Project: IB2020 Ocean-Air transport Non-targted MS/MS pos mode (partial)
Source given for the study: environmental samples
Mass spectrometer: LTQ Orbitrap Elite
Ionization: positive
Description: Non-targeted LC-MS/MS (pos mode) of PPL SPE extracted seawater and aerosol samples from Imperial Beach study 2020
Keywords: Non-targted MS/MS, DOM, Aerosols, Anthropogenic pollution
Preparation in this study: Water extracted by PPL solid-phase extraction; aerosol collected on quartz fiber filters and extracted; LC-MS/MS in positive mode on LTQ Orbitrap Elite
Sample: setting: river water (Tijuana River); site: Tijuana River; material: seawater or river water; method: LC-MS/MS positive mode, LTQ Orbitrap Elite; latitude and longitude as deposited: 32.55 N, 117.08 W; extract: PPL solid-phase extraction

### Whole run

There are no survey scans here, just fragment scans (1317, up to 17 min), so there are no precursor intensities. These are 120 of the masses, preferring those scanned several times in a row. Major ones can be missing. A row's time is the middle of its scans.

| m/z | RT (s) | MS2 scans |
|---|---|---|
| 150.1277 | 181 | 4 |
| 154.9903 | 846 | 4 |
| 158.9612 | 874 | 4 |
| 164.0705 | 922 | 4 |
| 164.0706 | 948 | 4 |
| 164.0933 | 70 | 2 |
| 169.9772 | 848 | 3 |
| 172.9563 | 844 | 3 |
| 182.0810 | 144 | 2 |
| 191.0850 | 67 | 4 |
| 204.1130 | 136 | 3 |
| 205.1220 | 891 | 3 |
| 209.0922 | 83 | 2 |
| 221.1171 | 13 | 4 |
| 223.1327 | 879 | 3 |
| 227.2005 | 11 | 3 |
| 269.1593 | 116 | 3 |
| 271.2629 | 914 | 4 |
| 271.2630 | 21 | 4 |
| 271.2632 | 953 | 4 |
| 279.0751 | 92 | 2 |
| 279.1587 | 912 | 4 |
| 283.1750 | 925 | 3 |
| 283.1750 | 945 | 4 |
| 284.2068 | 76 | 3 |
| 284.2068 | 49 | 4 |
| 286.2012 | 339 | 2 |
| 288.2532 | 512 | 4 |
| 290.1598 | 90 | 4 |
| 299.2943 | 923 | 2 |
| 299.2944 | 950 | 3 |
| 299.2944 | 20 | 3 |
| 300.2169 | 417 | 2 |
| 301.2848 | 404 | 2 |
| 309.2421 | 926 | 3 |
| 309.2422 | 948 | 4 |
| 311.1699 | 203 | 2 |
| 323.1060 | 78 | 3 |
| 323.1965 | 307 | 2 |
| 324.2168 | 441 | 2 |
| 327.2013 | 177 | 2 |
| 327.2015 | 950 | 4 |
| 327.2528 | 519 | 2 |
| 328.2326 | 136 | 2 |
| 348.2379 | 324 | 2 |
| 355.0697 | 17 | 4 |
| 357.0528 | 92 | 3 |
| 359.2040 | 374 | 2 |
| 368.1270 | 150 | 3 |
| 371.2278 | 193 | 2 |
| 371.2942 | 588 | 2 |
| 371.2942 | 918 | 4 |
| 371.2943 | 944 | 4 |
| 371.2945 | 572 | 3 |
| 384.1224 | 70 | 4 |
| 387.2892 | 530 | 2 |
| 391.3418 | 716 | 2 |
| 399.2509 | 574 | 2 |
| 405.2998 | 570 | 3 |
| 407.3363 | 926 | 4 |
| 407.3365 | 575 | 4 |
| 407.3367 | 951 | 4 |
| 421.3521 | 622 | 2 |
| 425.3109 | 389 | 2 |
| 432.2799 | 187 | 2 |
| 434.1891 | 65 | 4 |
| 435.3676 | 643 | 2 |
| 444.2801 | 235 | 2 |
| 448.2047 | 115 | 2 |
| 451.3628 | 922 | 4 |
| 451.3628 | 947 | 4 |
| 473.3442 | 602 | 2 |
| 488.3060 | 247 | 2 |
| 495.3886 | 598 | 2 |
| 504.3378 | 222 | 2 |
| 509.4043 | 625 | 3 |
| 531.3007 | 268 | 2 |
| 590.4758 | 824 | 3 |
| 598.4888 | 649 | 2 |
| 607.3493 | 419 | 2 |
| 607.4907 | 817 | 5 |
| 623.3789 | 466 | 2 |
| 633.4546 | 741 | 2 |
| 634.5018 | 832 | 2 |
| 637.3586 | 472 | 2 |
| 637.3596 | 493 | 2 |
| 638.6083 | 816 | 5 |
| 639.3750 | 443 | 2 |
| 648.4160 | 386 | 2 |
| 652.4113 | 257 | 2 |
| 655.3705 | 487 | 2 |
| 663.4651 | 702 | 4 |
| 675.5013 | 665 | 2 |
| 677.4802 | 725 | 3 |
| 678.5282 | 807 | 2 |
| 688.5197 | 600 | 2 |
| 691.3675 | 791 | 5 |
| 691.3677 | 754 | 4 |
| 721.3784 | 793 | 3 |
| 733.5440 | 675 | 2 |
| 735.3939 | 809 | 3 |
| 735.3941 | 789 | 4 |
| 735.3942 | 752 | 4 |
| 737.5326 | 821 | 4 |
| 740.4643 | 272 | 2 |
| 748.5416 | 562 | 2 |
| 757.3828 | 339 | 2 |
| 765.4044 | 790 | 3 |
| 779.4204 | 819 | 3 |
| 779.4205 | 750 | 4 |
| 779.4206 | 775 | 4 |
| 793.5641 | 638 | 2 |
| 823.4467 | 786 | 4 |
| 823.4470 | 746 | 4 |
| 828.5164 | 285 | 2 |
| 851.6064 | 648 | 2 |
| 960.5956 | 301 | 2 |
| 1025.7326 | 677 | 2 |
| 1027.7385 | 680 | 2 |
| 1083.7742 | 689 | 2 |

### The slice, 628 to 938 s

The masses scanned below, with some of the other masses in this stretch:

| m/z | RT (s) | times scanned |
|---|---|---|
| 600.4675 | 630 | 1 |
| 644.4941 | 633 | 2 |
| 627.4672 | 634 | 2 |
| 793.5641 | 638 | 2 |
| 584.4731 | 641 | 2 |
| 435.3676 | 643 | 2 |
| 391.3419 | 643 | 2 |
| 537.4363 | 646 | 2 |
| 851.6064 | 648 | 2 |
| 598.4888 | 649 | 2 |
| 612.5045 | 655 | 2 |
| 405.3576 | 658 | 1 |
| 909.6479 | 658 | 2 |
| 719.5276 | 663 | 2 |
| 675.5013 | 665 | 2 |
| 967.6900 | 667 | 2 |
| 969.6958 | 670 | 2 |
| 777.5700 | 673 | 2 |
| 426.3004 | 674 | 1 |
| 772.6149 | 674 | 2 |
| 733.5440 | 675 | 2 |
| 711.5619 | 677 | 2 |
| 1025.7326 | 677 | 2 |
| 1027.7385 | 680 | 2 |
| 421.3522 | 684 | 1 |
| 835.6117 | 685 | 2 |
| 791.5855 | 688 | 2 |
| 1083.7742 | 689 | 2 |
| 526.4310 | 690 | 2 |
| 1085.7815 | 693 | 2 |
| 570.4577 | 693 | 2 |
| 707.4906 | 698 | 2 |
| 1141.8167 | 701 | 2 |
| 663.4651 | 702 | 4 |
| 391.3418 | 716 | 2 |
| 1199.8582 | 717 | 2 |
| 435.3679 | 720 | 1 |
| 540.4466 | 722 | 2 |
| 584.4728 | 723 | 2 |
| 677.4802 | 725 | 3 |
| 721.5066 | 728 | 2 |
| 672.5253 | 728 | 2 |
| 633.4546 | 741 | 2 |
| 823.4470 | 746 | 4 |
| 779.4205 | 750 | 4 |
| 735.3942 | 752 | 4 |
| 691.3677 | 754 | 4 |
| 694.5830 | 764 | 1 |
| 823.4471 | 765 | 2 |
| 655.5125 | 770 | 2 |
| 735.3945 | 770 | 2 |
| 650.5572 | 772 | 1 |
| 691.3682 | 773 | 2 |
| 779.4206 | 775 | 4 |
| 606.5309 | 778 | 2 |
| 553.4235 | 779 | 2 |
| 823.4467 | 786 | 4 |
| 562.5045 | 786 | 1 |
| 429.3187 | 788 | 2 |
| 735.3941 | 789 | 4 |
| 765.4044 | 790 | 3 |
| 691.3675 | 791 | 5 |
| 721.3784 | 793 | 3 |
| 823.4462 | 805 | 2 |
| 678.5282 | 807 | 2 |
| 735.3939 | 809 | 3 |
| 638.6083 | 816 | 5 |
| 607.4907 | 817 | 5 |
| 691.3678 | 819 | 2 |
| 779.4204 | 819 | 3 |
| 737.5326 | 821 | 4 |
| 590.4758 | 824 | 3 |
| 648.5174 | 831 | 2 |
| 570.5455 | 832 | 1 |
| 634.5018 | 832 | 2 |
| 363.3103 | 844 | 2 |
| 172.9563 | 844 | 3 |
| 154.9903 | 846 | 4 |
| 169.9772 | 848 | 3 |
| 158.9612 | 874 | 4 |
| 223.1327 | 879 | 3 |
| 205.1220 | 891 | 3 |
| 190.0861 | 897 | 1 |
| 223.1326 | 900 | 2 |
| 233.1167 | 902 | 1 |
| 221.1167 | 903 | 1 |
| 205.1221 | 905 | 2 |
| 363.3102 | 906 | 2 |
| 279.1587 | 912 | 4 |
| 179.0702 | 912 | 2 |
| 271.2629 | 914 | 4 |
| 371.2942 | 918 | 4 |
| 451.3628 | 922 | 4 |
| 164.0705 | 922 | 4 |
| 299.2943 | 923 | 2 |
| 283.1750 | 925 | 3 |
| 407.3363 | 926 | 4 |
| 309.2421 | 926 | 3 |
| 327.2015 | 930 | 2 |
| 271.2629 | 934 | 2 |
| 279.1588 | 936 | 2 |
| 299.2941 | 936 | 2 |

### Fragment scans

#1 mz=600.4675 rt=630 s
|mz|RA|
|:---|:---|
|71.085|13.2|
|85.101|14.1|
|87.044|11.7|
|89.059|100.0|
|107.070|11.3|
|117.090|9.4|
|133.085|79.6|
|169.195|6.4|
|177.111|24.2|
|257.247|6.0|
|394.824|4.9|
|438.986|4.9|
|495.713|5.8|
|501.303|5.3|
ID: Formula C30H62O10, ion [M+NH4]+. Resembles Polidocanol (CCCCCCCCCCCCOCCOCCOCCOCCOCCOCCOCCOCCOCCO) but not peak for peak; possibly an isomer. The spectrum does not place double bonds or branches. (Organic oxygen compounds / Organooxygen compounds).
Peaks: m/z 71.085 C5H11+; m/z 85.101 C6H13+; m/z 89.059 C4H9O2+; m/z 117.090 C6H13O2+; m/z 133.085 C6H13O3+; m/z 177.111 C8H17O4+; m/z 257.247 C16H33O2+

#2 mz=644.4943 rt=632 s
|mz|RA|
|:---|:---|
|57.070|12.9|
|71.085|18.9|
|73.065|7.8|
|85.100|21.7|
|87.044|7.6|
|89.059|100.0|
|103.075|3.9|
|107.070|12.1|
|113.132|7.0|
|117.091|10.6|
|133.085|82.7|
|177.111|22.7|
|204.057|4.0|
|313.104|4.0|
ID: Tentatively CCCCCCCCCCCCOCCOCCOCCOCCOCCOCCOCCOCCOCCOCCO or a related isomer (C32H66O11, [M+NH4]+). Class: Organooxygen compounds.
Peaks: m/z 57.070 C4H9+; m/z 71.085 C5H11+; m/z 73.065 C4H9O+; m/z 85.100 C6H13+; m/z 87.044 C4H7O2+; m/z 89.059 C4H9O2+; m/z 107.070 C4H11O3+; m/z 113.132 C8H17+; m/z 117.091 C6H13O2+; m/z 133.085 C6H13O3+; m/z 177.111 C8H17O4+

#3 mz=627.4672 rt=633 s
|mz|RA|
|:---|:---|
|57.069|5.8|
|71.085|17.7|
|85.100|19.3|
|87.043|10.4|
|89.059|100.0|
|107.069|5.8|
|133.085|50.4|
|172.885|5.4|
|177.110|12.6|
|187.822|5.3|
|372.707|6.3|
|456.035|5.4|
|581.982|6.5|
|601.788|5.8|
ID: Comes out with scan 2, and the two masses fit one molecule, C32H66O11, as [M+NH4]+ there and [M+H]+ here. So this ion is probably C32H67O11+.
Peaks: m/z 57.069 C4H9+; m/z 71.085 C5H11+; m/z 85.100 C6H13+; m/z 87.043 C4H7O2+; m/z 89.059 C4H9O2+; m/z 107.069 C4H11O3+; m/z 133.085 C6H13O3+

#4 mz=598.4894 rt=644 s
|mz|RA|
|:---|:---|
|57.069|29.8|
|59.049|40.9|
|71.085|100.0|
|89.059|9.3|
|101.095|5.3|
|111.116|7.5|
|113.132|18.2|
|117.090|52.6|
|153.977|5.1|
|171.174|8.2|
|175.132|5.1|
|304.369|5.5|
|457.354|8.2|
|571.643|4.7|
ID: Likely formula C31H64O9 ([M+NH4]+, ion C31H68NO9+). Class: Organooxygen compounds.
Peaks: m/z 57.069 C4H9+; m/z 59.049 C3H7O+; m/z 71.085 C5H11+; m/z 101.095 C6H13O+; m/z 111.116 C8H15+; m/z 113.132 C8H17+; m/z 117.090 C6H13O2+; m/z 171.174 C11H23O+; m/z 175.132 C9H19O3+

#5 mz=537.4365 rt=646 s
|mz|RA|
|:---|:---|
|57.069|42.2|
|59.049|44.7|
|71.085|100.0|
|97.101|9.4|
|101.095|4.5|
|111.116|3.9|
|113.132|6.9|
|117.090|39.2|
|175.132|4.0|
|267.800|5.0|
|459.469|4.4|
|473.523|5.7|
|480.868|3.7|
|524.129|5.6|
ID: Likely formula C29H60O8 ([M+H]+, ion C29H61O8+). Class: Organooxygen compounds.
Possible structures for C29H60O8 [M+H]+ (probability): CCCCCCCCOCC(C)OCC(C)OCC(C)OCC(C)OCC(C)OCC(C)OCC(C)O (in silico) (0.16); not listed (0.84)
Peaks: m/z 57.069 C4H9+; m/z 59.049 C3H7O+; m/z 71.085 C5H11+; m/z 97.101 C7H13+; m/z 101.095 C6H13O+; m/z 113.132 C8H17+; m/z 117.090 C6H13O2+

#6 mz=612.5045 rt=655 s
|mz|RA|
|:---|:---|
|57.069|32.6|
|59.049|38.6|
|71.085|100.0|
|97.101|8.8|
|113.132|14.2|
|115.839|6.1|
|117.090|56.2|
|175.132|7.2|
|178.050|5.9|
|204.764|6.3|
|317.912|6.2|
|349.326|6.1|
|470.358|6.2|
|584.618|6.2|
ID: Likely formula C32H66O9 ([M+NH4]+, ion C32H70NO9+). Class: Organooxygen compounds.
Possible structures for C32H66O9 [M+NH4]+ (probability): CCCCCCCCOCC(C)OCC(C)OCC(C)OCC(C)OCC(C)OCC(C)OCC(C)OCC(C)O (in silico) (0.11); CCCCC(CC)COCC(C)OCC(C)OCC(C)OCC(C)OCC(C)OCC(C)OCC(C)OCC(C)O (in silico) (0.05); not listed (0.84)
Peaks: m/z 57.069 C4H9+; m/z 59.049 C3H7O+; m/z 71.085 C5H11+; m/z 97.101 C7H13+; m/z 113.132 C8H17+; m/z 117.090 C6H13O2+; m/z 175.132 C9H19O3+

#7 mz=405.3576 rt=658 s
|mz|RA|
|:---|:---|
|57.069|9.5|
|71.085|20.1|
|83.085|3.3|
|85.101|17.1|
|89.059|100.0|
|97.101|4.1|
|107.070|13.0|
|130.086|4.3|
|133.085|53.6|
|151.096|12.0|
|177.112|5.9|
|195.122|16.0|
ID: Likely formula C23H48O5 ([M+H]+, ion C23H49O5+). Class: Organooxygen compounds.
Peaks: m/z 57.069 C4H9+; m/z 71.085 C5H11+; m/z 85.101 C6H13+; m/z 97.101 C7H13+; m/z 107.070 C4H11O3+; m/z 151.096 C6H15O4+; m/z 195.122 C8H19O5+

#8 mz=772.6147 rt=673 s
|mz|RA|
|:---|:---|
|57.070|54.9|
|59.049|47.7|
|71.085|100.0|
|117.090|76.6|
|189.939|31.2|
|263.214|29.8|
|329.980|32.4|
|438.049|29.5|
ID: Likely formula C40H82O12 ([M+NH4]+, ion C40H86NO12+). A better scan would help confirm this.
Peaks: m/z 57.070 C4H9+; m/z 59.049 C3H7O+; m/z 71.085 C5H11+; m/z 117.090 C6H13O2+

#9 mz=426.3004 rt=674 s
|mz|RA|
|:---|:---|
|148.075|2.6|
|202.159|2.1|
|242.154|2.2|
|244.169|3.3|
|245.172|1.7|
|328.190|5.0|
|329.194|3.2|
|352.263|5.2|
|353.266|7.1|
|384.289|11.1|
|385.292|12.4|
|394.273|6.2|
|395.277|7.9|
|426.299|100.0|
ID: Likely formula C27H39NO3 ([M+H]+, ion C27H40NO3+).

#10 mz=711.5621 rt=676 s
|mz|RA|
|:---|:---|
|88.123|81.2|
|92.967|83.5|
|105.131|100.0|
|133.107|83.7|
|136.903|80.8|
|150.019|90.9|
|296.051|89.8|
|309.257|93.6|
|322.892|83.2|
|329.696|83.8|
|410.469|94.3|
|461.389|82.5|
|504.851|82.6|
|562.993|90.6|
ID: Best ion formula, uncertain: C38H79O11+. This ion alone may not settle the call.

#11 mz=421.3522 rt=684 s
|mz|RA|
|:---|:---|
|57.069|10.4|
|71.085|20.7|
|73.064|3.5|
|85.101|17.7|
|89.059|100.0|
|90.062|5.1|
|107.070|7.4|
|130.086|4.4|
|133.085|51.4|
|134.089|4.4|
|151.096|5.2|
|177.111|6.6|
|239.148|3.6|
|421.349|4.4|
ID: Likely formula C23H48O6 ([M+H]+, ion C23H49O6+). Class: Organooxygen compounds.
Peaks: m/z 57.069 C4H9+; m/z 71.085 C5H11+; m/z 85.101 C6H13+; m/z 107.070 C4H11O3+; m/z 151.096 C6H15O4+; m/z 421.349 C23H49O6+ (precursor)

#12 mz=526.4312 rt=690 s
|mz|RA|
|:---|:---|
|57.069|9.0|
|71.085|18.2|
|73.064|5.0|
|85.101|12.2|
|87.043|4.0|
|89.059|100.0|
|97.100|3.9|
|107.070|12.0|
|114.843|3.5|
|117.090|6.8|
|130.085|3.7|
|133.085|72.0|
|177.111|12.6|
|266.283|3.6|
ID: Likely formula C27H56O8 ([M+NH4]+, ion C27H60NO8+). Class: Organooxygen compounds.
Possible structures for C27H56O8 [M+NH4]+ (probability): CCCCCCCCCCCCCOCCOCCOCCOCCOCCOCCOCCO (0.52); CC(C)CCCCCCCCCCOCCOCCOCCOCCOCCOCCOCCO (0.04); not listed (0.44)
Peaks: m/z 57.069 C4H9+; m/z 71.085 C5H11+; m/z 73.064 C4H9O+; m/z 85.101 C6H13+; m/z 107.070 C4H11O3+; m/z 117.090 C6H13O2+

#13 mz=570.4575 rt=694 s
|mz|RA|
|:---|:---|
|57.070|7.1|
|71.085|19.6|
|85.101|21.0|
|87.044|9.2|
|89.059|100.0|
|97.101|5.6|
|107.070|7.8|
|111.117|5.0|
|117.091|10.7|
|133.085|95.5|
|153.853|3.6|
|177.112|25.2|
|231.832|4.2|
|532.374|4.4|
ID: Fragments with one fitting formula: 133.085 C6H13O3+, 117.091 C6H13O2+, 111.117 C8H15+, 107.070 C4H11O3+, 89.059 C4H9O2+, 85.101 C6H13+, 71.085 C5H11+, 57.070 C4H9+. Often a marker: 133.085 (polyethylene glycol unit), 89.059 (polyethylene glycol unit); isomers are possible.

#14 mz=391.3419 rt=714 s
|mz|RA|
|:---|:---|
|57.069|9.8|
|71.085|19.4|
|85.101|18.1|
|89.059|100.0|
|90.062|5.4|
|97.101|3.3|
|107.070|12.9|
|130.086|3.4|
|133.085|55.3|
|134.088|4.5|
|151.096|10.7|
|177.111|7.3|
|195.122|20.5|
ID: Tentatively 2-[2-[2-(2-tetradecoxyethoxy)ethoxy]ethoxy]ethanol, CCCCCCCCCCCCCCOCCOCCOCCOCCO or a related isomer (C22H46O5, [M+H]+). Class: Organooxygen compounds.
Peaks: m/z 57.069 C4H9+; m/z 71.085 C5H11+; m/z 85.101 C6H13+; m/z 107.070 C4H11O3+; m/z 151.096 C6H15O4+; m/z 195.122 C8H19O5+

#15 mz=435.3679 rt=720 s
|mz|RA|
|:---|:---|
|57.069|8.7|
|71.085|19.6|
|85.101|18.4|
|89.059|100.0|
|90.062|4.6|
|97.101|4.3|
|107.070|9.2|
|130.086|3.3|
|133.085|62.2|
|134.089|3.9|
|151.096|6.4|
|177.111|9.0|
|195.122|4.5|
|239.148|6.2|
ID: Tentatively CCCCCCCCCCCCCCOCCOCCOCCOCCOCCO or a related isomer (C24H50O6, [M+H]+). Class: Organooxygen compounds.
Peaks: m/z 57.069 C4H9+; m/z 71.085 C5H11+; m/z 85.101 C6H13+; m/z 97.101 C7H13+; m/z 107.070 C4H11O3+; m/z 151.096 C6H15O4+; m/z 195.122 C8H19O5+; m/z 239.148 C10H23O6+

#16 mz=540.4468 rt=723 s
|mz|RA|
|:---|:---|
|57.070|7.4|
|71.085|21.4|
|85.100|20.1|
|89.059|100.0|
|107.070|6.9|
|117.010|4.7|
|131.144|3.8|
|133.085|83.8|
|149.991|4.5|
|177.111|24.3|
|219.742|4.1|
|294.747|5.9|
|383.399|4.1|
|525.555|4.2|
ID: Likely formula C28H58O8 ([M+NH4]+, ion C28H62NO8+). Class: Organooxygen compounds.
Possible structures for C28H58O8 [M+NH4]+ (probability): CCCCCCCCCCCCCCOCCOCCOCCOCCOCCOCCOCCO (0.21); CCCCCCCCCCCCC(C)OCCOCCOCCOCCOCCOCCOCCO (in silico) (0.08); not listed (0.71)
Peaks: m/z 57.070 C4H9+; m/z 71.085 C5H11+; m/z 85.100 C6H13+; m/z 107.070 C4H11O3+

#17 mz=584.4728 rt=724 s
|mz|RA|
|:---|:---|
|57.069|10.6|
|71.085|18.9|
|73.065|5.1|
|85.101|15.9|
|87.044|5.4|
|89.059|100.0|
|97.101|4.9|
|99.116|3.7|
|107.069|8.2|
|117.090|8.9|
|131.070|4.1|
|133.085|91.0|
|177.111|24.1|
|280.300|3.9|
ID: Tentatively CCCCCCCCCCCCCCOCCOCCOCCOCCOCCOCCOCCOCCO or a related isomer (C30H62O9, [M+NH4]+). Class: Organooxygen compounds.
Possible structures for C30H62O9 [M+NH4]+ (probability): CCCCCCCCCCCCCCOCCOCCOCCOCCOCCOCCOCCOCCO (0.36); not listed (0.64)
Peaks: m/z 57.069 C4H9+; m/z 71.085 C5H11+; m/z 73.065 C4H9O+; m/z 85.101 C6H13+; m/z 87.044 C4H7O2+; m/z 89.059 C4H9O2+; m/z 97.101 C7H13+; m/z 107.069 C4H11O3+; m/z 117.090 C6H13O2+; m/z 131.070 C6H11O3+; m/z 133.085 C6H13O3+; m/z 177.111 C8H17O4+

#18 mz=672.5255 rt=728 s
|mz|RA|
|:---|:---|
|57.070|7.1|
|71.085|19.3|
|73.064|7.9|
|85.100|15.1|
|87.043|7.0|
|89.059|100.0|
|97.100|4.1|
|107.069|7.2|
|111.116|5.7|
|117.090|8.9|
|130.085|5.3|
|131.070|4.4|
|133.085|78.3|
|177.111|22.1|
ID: Tentatively CCCCCCCCCCCCCCOCCOCCOCCOCCOCCOCCOCCOCCOCCOCCO or a related isomer (C34H70O11, [M+NH4]+). Class: Organooxygen compounds.
Possible structures for C34H70O11 [M+NH4]+ (probability): CCCCCCCCCCCCCCOCCOCCOCCOCCOCCOCCOCCOCCOCCOCCO (0.35); not listed (0.65)
Peaks: m/z 57.070 C4H9+; m/z 71.085 C5H11+; m/z 73.064 C4H9O+; m/z 85.100 C6H13+; m/z 87.043 C4H7O2+; m/z 89.059 C4H9O2+; m/z 97.100 C7H13+; m/z 107.069 C4H11O3+; m/z 111.116 C8H15+; m/z 117.090 C6H13O2+; m/z 131.070 C6H11O3+; m/z 133.085 C6H13O3+; m/z 177.111 C8H17O4+

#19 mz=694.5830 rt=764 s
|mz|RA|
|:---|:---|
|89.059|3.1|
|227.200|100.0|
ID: Candidate ion formulas, none certain: C38H80NO9+, score 0.82.

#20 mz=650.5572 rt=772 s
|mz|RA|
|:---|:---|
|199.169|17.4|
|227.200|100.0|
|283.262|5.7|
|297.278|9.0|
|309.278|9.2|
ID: Candidate ion formulas, none certain: C36H76NO8+, score 0.48.

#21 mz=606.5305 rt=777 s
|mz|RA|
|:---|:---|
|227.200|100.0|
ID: Candidate ion formulas, none certain: C34H72NO7+, score 0.57.

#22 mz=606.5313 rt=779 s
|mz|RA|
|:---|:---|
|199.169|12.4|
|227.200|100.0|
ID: Candidate ion formulas, none certain: C34H72NO7+, score 0.13.

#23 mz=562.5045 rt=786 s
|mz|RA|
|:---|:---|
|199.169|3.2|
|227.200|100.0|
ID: Likely 2-[2-[2-(2-dodecoxyethoxy)ethoxy]ethoxy]ethyl dodecanoate, CCCCCCCCCCCCOCCOCCOCCOCCOC(=O)CCCCCCCCCCC or a close isomer (C32H64O6, [M+NH4]+).
Peaks: m/z 227.200 C14H27O2+

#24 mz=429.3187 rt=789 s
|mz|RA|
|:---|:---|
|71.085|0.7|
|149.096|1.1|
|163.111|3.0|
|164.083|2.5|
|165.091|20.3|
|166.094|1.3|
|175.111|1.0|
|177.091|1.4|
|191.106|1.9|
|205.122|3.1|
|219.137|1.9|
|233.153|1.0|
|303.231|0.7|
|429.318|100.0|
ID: Fragments with one fitting formula: 165.091 C10H13O2+, 163.111 C11H15O+, 149.096 C10H13O+. Candidate ion formulas, none certain: C22H46NaO6+, score 0.12.

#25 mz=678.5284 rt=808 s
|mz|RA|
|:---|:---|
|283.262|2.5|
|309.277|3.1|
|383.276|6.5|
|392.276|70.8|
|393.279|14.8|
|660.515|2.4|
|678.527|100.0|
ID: Likely formula C38H73NO7 ([M+Na]+, ion C38H73NNaO7+).
Peaks: m/z 309.277 C20H37O2+; m/z 383.276 C20H40NaO5+; m/z 392.276 C21H39NNaO4+; m/z 678.527 C38H73NNaO7+ (precursor)

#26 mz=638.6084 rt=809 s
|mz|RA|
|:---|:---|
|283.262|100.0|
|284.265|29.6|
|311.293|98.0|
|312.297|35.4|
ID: Best ion formula, uncertain: C40H80NO4+.
Peaks: m/z 283.262 C18H35O2+; m/z 311.293 C20H39O2+

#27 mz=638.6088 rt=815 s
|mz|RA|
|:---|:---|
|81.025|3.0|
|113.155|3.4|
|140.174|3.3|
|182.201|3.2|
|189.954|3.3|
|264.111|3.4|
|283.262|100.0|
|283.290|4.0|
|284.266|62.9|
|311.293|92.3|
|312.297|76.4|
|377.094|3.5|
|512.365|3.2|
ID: Best ion formula, uncertain: C40H80NO4+. A better scan would help confirm this.
Peaks: m/z 283.262 C18H35O2+; m/z 311.293 C20H39O2+

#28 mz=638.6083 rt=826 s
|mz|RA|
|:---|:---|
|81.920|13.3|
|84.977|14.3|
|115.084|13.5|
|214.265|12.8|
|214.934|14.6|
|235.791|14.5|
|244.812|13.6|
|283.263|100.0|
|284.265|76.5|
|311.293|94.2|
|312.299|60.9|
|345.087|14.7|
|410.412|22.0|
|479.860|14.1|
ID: Best ion formula, uncertain: C40H80NO4+. A better scan would help confirm this.

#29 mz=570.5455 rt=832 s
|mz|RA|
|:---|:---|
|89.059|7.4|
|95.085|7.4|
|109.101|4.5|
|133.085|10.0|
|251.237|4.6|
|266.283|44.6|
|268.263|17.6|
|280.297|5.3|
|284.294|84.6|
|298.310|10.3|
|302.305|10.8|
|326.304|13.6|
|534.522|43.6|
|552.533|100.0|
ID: Likely formula C35H71NO4 ([M+H]+, ion C35H72NO4+).
Peaks: m/z 95.085 C7H11+; m/z 109.101 C8H13+; m/z 266.283 C18H36N+; m/z 268.263 C17H34NO+; m/z 284.294 C18H38NO+; m/z 298.310 C19H40NO+; m/z 302.305 C18H40NO2+; m/z 326.304 C20H40NO2+; m/z 534.522 C35H68NO2+; m/z 552.533 C35H70NO3+

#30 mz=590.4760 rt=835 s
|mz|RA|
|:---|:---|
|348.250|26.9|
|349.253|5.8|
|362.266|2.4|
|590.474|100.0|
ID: Likely formula C34H65NO5 ([M+Na]+, ion C34H65NNaO5+). Class: Carboxylic acids and derivatives.
Peaks: m/z 348.250 C19H35NNaO3+; m/z 362.266 C20H37NNaO3+; m/z 590.474 C34H65NNaO5+ (precursor)

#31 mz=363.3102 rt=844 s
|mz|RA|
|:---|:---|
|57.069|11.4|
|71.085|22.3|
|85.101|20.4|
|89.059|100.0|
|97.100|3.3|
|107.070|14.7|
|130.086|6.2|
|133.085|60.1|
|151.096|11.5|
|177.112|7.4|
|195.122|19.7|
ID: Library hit: 3,6,9,12-Tetraoxatetracosan-1-ol; C20H42O5; [M+H]+; CCCCCCCCCCCCOCCOCCOCCOCCO. Chain isomers are possible.
Peaks: m/z 57.069 C4H9+; m/z 71.085 C5H11+; m/z 85.101 C6H13+; m/z 97.100 C7H13+; m/z 107.070 C4H11O3+; m/z 151.096 C6H15O4+; m/z 195.122 C8H19O5+

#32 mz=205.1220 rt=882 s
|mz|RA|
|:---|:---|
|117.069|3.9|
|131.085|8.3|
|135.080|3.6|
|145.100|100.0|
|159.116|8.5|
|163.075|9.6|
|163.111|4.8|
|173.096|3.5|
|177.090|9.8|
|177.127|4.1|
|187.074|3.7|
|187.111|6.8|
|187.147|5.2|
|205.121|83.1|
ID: The ion is C13H17O2+.
Peaks: m/z 131.085 C10H11+; m/z 145.100 C11H13+; m/z 159.116 C12H15+; m/z 163.075 C10H11O2+; m/z 163.111 C11H15O+; m/z 177.090 C11H13O2+; m/z 177.127 C12H17O+; m/z 187.111 C13H15O+; m/z 205.121 C13H17O2+ (precursor)

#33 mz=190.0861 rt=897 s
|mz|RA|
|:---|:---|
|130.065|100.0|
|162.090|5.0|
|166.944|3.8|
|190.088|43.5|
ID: Likely formula C11H11NO2 ([M+H]+, ion C11H12NO2+).
Peaks: m/z 130.065 C9H8N+; m/z 162.090 C10H12NO+

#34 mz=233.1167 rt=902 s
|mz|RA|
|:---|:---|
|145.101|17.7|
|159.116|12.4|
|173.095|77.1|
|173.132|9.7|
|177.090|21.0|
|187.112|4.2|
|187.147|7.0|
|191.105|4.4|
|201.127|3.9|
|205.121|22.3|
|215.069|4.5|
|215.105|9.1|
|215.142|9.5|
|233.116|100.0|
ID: The ion is C14H17O3+.
Peaks: m/z 145.101 C11H13+; m/z 159.116 C12H15+; m/z 173.095 C12H13O+; m/z 177.090 C11H13O2+; m/z 187.112 C13H15O+; m/z 191.105 C12H15O2+; m/z 205.121 C13H17O2+; m/z 215.105 C14H15O2+; m/z 233.116 C14H17O3+ (precursor)

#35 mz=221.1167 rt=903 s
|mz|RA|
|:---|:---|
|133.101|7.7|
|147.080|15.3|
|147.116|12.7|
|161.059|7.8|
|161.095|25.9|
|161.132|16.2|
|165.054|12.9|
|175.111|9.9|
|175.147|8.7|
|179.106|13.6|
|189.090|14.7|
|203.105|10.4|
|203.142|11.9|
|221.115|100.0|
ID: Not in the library, but it fragments like Terrecyclic Acid (C=C1C(=O)CC2C3CCC(C(=O)O)C12CC3(C)C) offset by -28.0313 = -C2H4. Likely C13H16O3, observed as [M+H]+. Treat the relationship as a lead only.
Peaks: m/z 133.101 C10H13+; m/z 147.080 C10H11O+; m/z 147.116 C11H15+; m/z 161.095 C11H13O+; m/z 165.054 C9H9O3+; m/z 175.111 C12H15O+; m/z 179.106 C11H15O2+; m/z 203.105 C13H15O2+; m/z 221.115 C13H17O3+ (precursor)

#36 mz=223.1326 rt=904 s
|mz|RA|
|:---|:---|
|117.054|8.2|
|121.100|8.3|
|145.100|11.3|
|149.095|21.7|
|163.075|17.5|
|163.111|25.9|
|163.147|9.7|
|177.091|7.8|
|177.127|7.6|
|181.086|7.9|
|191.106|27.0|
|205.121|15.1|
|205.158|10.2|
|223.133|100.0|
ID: The ion is C13H19O3+.
Peaks: m/z 117.054 C5H9O3+; m/z 121.100 C9H13+; m/z 145.100 C11H13+; m/z 149.095 C10H13O+; m/z 163.075 C10H11O2+; m/z 163.111 C11H15O+; m/z 177.091 C11H13O2+; m/z 177.127 C12H17O+; m/z 181.086 C10H13O3+; m/z 191.106 C12H15O2+; m/z 205.121 C13H17O2+; m/z 223.133 C13H19O3+ (precursor)

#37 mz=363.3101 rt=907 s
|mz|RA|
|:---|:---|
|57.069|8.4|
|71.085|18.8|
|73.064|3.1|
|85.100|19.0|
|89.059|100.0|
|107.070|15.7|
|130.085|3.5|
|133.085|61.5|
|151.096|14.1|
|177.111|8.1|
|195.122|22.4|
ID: [M+H]+ of C20H42O5: 3,6,9,12-Tetraoxatetracosan-1-ol, CCCCCCCCCCCCOCCOCCOCCOCCO, or an isomer much like it. Class: Organooxygen compounds.
Possible structures for C20H42O5 [M+H]+ (probability): 3,6,9,12-Tetraoxatetracosan-1-ol, CCCCCCCCCCCCOCCOCCOCCOCCO (0.44); not listed (0.56)
Peaks: m/z 57.069 C4H9+; m/z 71.085 C5H11+; m/z 85.100 C6H13+; m/z 107.070 C4H11O3+; m/z 151.096 C6H15O4+; m/z 195.122 C8H19O5+

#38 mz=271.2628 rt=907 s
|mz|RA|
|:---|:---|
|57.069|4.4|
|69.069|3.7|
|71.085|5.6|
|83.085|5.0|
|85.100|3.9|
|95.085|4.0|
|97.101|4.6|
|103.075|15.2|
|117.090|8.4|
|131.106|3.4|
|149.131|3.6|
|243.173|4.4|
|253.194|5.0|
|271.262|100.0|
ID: Likely formula C17H34O2 ([M+H]+, ion C17H35O2+).
Peaks: m/z 57.069 C4H9+; m/z 69.069 C5H9+; m/z 71.085 C5H11+; m/z 83.085 C6H11+; m/z 85.100 C6H13+; m/z 95.085 C7H11+; m/z 97.101 C7H13+; m/z 103.075 C5H11O2+; m/z 117.090 C6H13O2+; m/z 131.106 C7H15O2+; m/z 149.131 C11H17+; m/z 271.262 C17H35O2+ (precursor)

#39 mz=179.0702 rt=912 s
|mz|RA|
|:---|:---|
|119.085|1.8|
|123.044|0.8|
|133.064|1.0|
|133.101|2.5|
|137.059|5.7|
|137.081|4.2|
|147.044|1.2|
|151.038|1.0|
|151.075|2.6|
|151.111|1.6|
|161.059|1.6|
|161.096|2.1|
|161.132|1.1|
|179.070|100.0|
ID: The ion is C10H11O3+.
Peaks: m/z 123.044 C7H7O2+; m/z 133.064 C9H9O+; m/z 137.059 C8H9O2+; m/z 147.044 C9H7O2+; m/z 151.038 C8H7O3+; m/z 151.075 C9H11O2+; m/z 161.059 C10H9O2+; m/z 179.070 C10H11O3+ (precursor)

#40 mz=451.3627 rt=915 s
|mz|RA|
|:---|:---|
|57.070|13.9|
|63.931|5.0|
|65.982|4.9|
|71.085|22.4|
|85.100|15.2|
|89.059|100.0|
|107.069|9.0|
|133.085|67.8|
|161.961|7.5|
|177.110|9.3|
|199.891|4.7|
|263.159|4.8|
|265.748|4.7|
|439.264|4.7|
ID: Likely formula C24H50O7 ([M+H]+, ion C24H51O7+). Class: Organooxygen compounds.
Peaks: m/z 57.070 C4H9+; m/z 71.085 C5H11+; m/z 85.100 C6H13+; m/z 107.069 C4H11O3+

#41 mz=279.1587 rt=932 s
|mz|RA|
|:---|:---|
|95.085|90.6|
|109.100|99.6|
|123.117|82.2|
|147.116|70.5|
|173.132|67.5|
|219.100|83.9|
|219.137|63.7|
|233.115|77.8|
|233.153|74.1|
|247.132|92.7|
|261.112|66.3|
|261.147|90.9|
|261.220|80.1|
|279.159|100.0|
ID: The ion is C16H23O4+.
Peaks: m/z 95.085 C7H11+; m/z 109.100 C8H13+; m/z 123.117 C9H15+; m/z 147.116 C11H15+; m/z 173.132 C13H17+; m/z 219.100 C13H15O3+; m/z 219.137 C14H19O2+; m/z 233.153 C15H21O2+; m/z 247.132 C15H19O3+; m/z 261.147 C16H21O3+; m/z 279.159 C16H23O4+ (precursor)

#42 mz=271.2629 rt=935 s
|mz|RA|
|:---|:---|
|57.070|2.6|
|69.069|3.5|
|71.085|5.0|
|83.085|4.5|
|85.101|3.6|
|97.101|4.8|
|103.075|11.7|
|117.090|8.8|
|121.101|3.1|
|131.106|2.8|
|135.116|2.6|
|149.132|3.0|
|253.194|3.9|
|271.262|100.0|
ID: Likely formula C17H34O2 ([M+H]+, ion C17H35O2+). Class: Fatty Acyls.
Possible structures for C17H34O2 [M+H]+ (probability): Methyl hexadecanoate, CCCCCCCCCCCCCCCC(=O)OC (0.14); not listed (0.86)
Peaks: m/z 57.070 C4H9+; m/z 69.069 C5H9+; m/z 71.085 C5H11+; m/z 83.085 C6H11+; m/z 85.101 C6H13+; m/z 97.101 C7H13+; m/z 103.075 C5H11O2+; m/z 117.090 C6H13O2+; m/z 121.101 C9H13+; m/z 131.106 C7H15O2+; m/z 135.116 C10H15+; m/z 149.132 C11H17+; m/z 271.262 C17H35O2+ (precursor)

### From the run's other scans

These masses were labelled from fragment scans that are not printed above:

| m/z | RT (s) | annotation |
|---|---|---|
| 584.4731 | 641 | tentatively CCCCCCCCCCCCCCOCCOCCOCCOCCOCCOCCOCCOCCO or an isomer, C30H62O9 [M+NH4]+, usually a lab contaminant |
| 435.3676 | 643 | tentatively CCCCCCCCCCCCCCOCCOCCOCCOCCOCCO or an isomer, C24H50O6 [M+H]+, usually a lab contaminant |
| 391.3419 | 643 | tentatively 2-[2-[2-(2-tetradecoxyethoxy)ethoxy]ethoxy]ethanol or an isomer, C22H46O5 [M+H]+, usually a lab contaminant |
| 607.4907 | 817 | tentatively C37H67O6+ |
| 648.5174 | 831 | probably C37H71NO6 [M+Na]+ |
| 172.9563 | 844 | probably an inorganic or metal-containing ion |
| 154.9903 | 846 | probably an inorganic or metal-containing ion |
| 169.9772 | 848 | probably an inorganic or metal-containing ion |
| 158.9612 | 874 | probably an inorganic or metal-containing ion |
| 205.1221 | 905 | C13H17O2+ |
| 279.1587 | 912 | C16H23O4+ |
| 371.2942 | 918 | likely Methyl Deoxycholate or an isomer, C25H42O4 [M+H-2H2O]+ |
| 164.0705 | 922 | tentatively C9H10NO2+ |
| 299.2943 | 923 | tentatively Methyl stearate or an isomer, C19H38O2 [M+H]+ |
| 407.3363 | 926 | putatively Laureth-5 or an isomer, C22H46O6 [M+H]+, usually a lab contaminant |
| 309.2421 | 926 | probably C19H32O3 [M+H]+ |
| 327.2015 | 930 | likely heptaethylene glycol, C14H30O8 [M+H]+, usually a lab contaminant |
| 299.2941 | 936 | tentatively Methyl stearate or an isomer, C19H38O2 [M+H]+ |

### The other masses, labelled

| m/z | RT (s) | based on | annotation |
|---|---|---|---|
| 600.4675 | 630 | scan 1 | tentatively Polidocanol or an isomer, C30H62O10 [M+NH4]+, usually a lab contaminant |
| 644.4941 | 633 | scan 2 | tentatively CCCCCCCCCCCCOCCOCCOCCOCCOCCOCCOCCOCCOCCOCCO or an isomer, C32H66O11 [M+NH4]+, usually a lab contaminant |
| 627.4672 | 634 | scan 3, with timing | probably [M+H]+ of the molecule that gives 644.4941 (tentatively CCCCCCCCCCCCOCCOCCOCCOCCOCCOCCOCCOCCOCCOCCO or an isomer), usually a lab contaminant |
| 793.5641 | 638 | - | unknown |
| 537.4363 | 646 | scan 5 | probably C29H60O8 [M+H]+ |
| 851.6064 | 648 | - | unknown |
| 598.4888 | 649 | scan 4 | probably C31H64O9 [M+NH4]+ |
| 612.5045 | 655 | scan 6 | probably C32H66O9 [M+NH4]+ |
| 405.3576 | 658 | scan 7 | probably C23H48O5 [M+H]+ |
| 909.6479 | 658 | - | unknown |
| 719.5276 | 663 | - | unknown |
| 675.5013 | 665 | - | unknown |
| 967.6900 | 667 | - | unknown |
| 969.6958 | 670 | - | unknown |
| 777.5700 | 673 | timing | probably [M+Na]+ of the molecule that gives 772.6149 (C40H82O12) |
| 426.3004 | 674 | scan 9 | probably C27H39NO3 [M+H]+ |
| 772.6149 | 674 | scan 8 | probably C40H82O12 [M+NH4]+ |
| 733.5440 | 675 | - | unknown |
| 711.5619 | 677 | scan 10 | tentatively C38H79O11+ |
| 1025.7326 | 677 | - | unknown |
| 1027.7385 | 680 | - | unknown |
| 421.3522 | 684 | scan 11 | probably C23H48O6 [M+H]+ |
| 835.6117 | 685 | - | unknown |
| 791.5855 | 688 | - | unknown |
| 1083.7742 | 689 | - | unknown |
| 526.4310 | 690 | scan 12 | probably C27H56O8 [M+NH4]+ |
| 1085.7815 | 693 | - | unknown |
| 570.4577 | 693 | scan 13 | unknown |
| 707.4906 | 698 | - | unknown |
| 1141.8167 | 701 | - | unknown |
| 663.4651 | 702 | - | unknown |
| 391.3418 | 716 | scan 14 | tentatively 2-[2-[2-(2-tetradecoxyethoxy)ethoxy]ethoxy]ethanol or an isomer, C22H46O5 [M+H]+, usually a lab contaminant |
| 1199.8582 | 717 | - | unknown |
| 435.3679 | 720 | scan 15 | tentatively CCCCCCCCCCCCCCOCCOCCOCCOCCOCCO or an isomer, C24H50O6 [M+H]+, usually a lab contaminant |
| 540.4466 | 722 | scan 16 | probably C28H58O8 [M+NH4]+, in a PEG-type series, so probably a contaminant |
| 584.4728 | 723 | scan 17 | tentatively CCCCCCCCCCCCCCOCCOCCOCCOCCOCCOCCOCCOCCO or an isomer, C30H62O9 [M+NH4]+, usually a lab contaminant |
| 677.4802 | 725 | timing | probably [M+Na]+ of the molecule that gives 672.5253 (C34H70O11), usually a lab contaminant |
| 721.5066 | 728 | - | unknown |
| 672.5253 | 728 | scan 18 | tentatively CCCCCCCCCCCCCCOCCOCCOCCOCCOCCOCCOCCOCCOCCOCCO or an isomer, C34H70O11 [M+NH4]+, usually a lab contaminant |
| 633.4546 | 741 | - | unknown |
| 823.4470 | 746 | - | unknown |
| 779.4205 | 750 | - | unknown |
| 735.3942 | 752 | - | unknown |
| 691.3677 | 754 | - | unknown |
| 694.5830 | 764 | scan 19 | unknown |
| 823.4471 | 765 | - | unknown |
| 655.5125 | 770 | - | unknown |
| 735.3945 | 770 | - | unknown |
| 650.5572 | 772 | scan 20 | unknown |
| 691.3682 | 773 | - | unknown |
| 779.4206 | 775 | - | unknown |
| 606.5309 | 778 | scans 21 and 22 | unknown |
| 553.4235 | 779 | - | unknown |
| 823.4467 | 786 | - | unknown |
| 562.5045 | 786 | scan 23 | likely 2-[2-[2-(2-dodecoxyethoxy)ethoxy]ethoxy]ethyl dodecanoate or an isomer, C32H64O6 [M+NH4]+, usually a lab contaminant |
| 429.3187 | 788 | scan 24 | unknown |
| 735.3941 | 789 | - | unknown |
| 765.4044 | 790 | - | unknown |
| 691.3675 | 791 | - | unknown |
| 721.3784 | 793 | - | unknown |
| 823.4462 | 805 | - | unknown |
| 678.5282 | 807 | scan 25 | probably C38H73NO7 [M+Na]+ |
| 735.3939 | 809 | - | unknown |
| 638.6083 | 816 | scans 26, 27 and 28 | tentatively C40H80NO4+ |
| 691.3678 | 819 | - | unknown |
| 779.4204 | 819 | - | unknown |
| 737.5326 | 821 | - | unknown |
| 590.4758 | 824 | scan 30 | probably C34H65NO5 [M+Na]+ |
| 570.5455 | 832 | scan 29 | probably C35H71NO4 [M+H]+ |
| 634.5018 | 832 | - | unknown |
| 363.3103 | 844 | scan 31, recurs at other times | putatively 3,6,9,12-Tetraoxatetracosan-1-ol or an isomer, C20H42O5 [M+H]+, usually a lab contaminant (perhaps background, or a peak's tail) |
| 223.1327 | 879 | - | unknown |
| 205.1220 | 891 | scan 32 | C13H17O2+ |
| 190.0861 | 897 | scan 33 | probably C11H11NO2 [M+H]+ |
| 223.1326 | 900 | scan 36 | C13H19O3+ |
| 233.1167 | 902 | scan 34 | C14H17O3+ |
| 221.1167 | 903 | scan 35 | probably C13H16O3 [M+H]+ |
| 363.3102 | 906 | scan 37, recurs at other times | 3,6,9,12-Tetraoxatetracosan-1-ol or an isomer, C20H42O5 [M+H]+, usually a lab contaminant (perhaps background, or a peak's tail) |
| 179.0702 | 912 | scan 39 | C10H11O3+ |
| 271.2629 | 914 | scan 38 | probably C17H34O2 [M+H]+ |
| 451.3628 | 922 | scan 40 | probably C24H50O7 [M+H]+ |
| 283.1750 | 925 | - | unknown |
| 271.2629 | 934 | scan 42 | probably C17H34O2 [M+H]+ |
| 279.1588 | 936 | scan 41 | C16H23O4+ |

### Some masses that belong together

- At 633 s, 2 masses probably come from one molecule, tentatively CCCCCCCCCCCCOCCOCCOCCOCCOCCOCCOCCOCCOCCOCCO or an isomer (C32H66O11), usually a lab contaminant: 644.4941 [M+NH4]+ and 627.4672 [M+H]+.
- At 674 s, 2 masses probably come from one molecule, C40H82O12: 772.6149 [M+NH4]+ and 777.5700 [M+Na]+.
- At 728 s, 2 masses probably come from one molecule, tentatively CCCCCCCCCCCCCCOCCOCCOCCOCCOCCOCCOCCOCCOCCOCCO or an isomer (C34H70O11), usually a lab contaminant: 672.5253 [M+NH4]+ and 677.4802 [M+Na]+.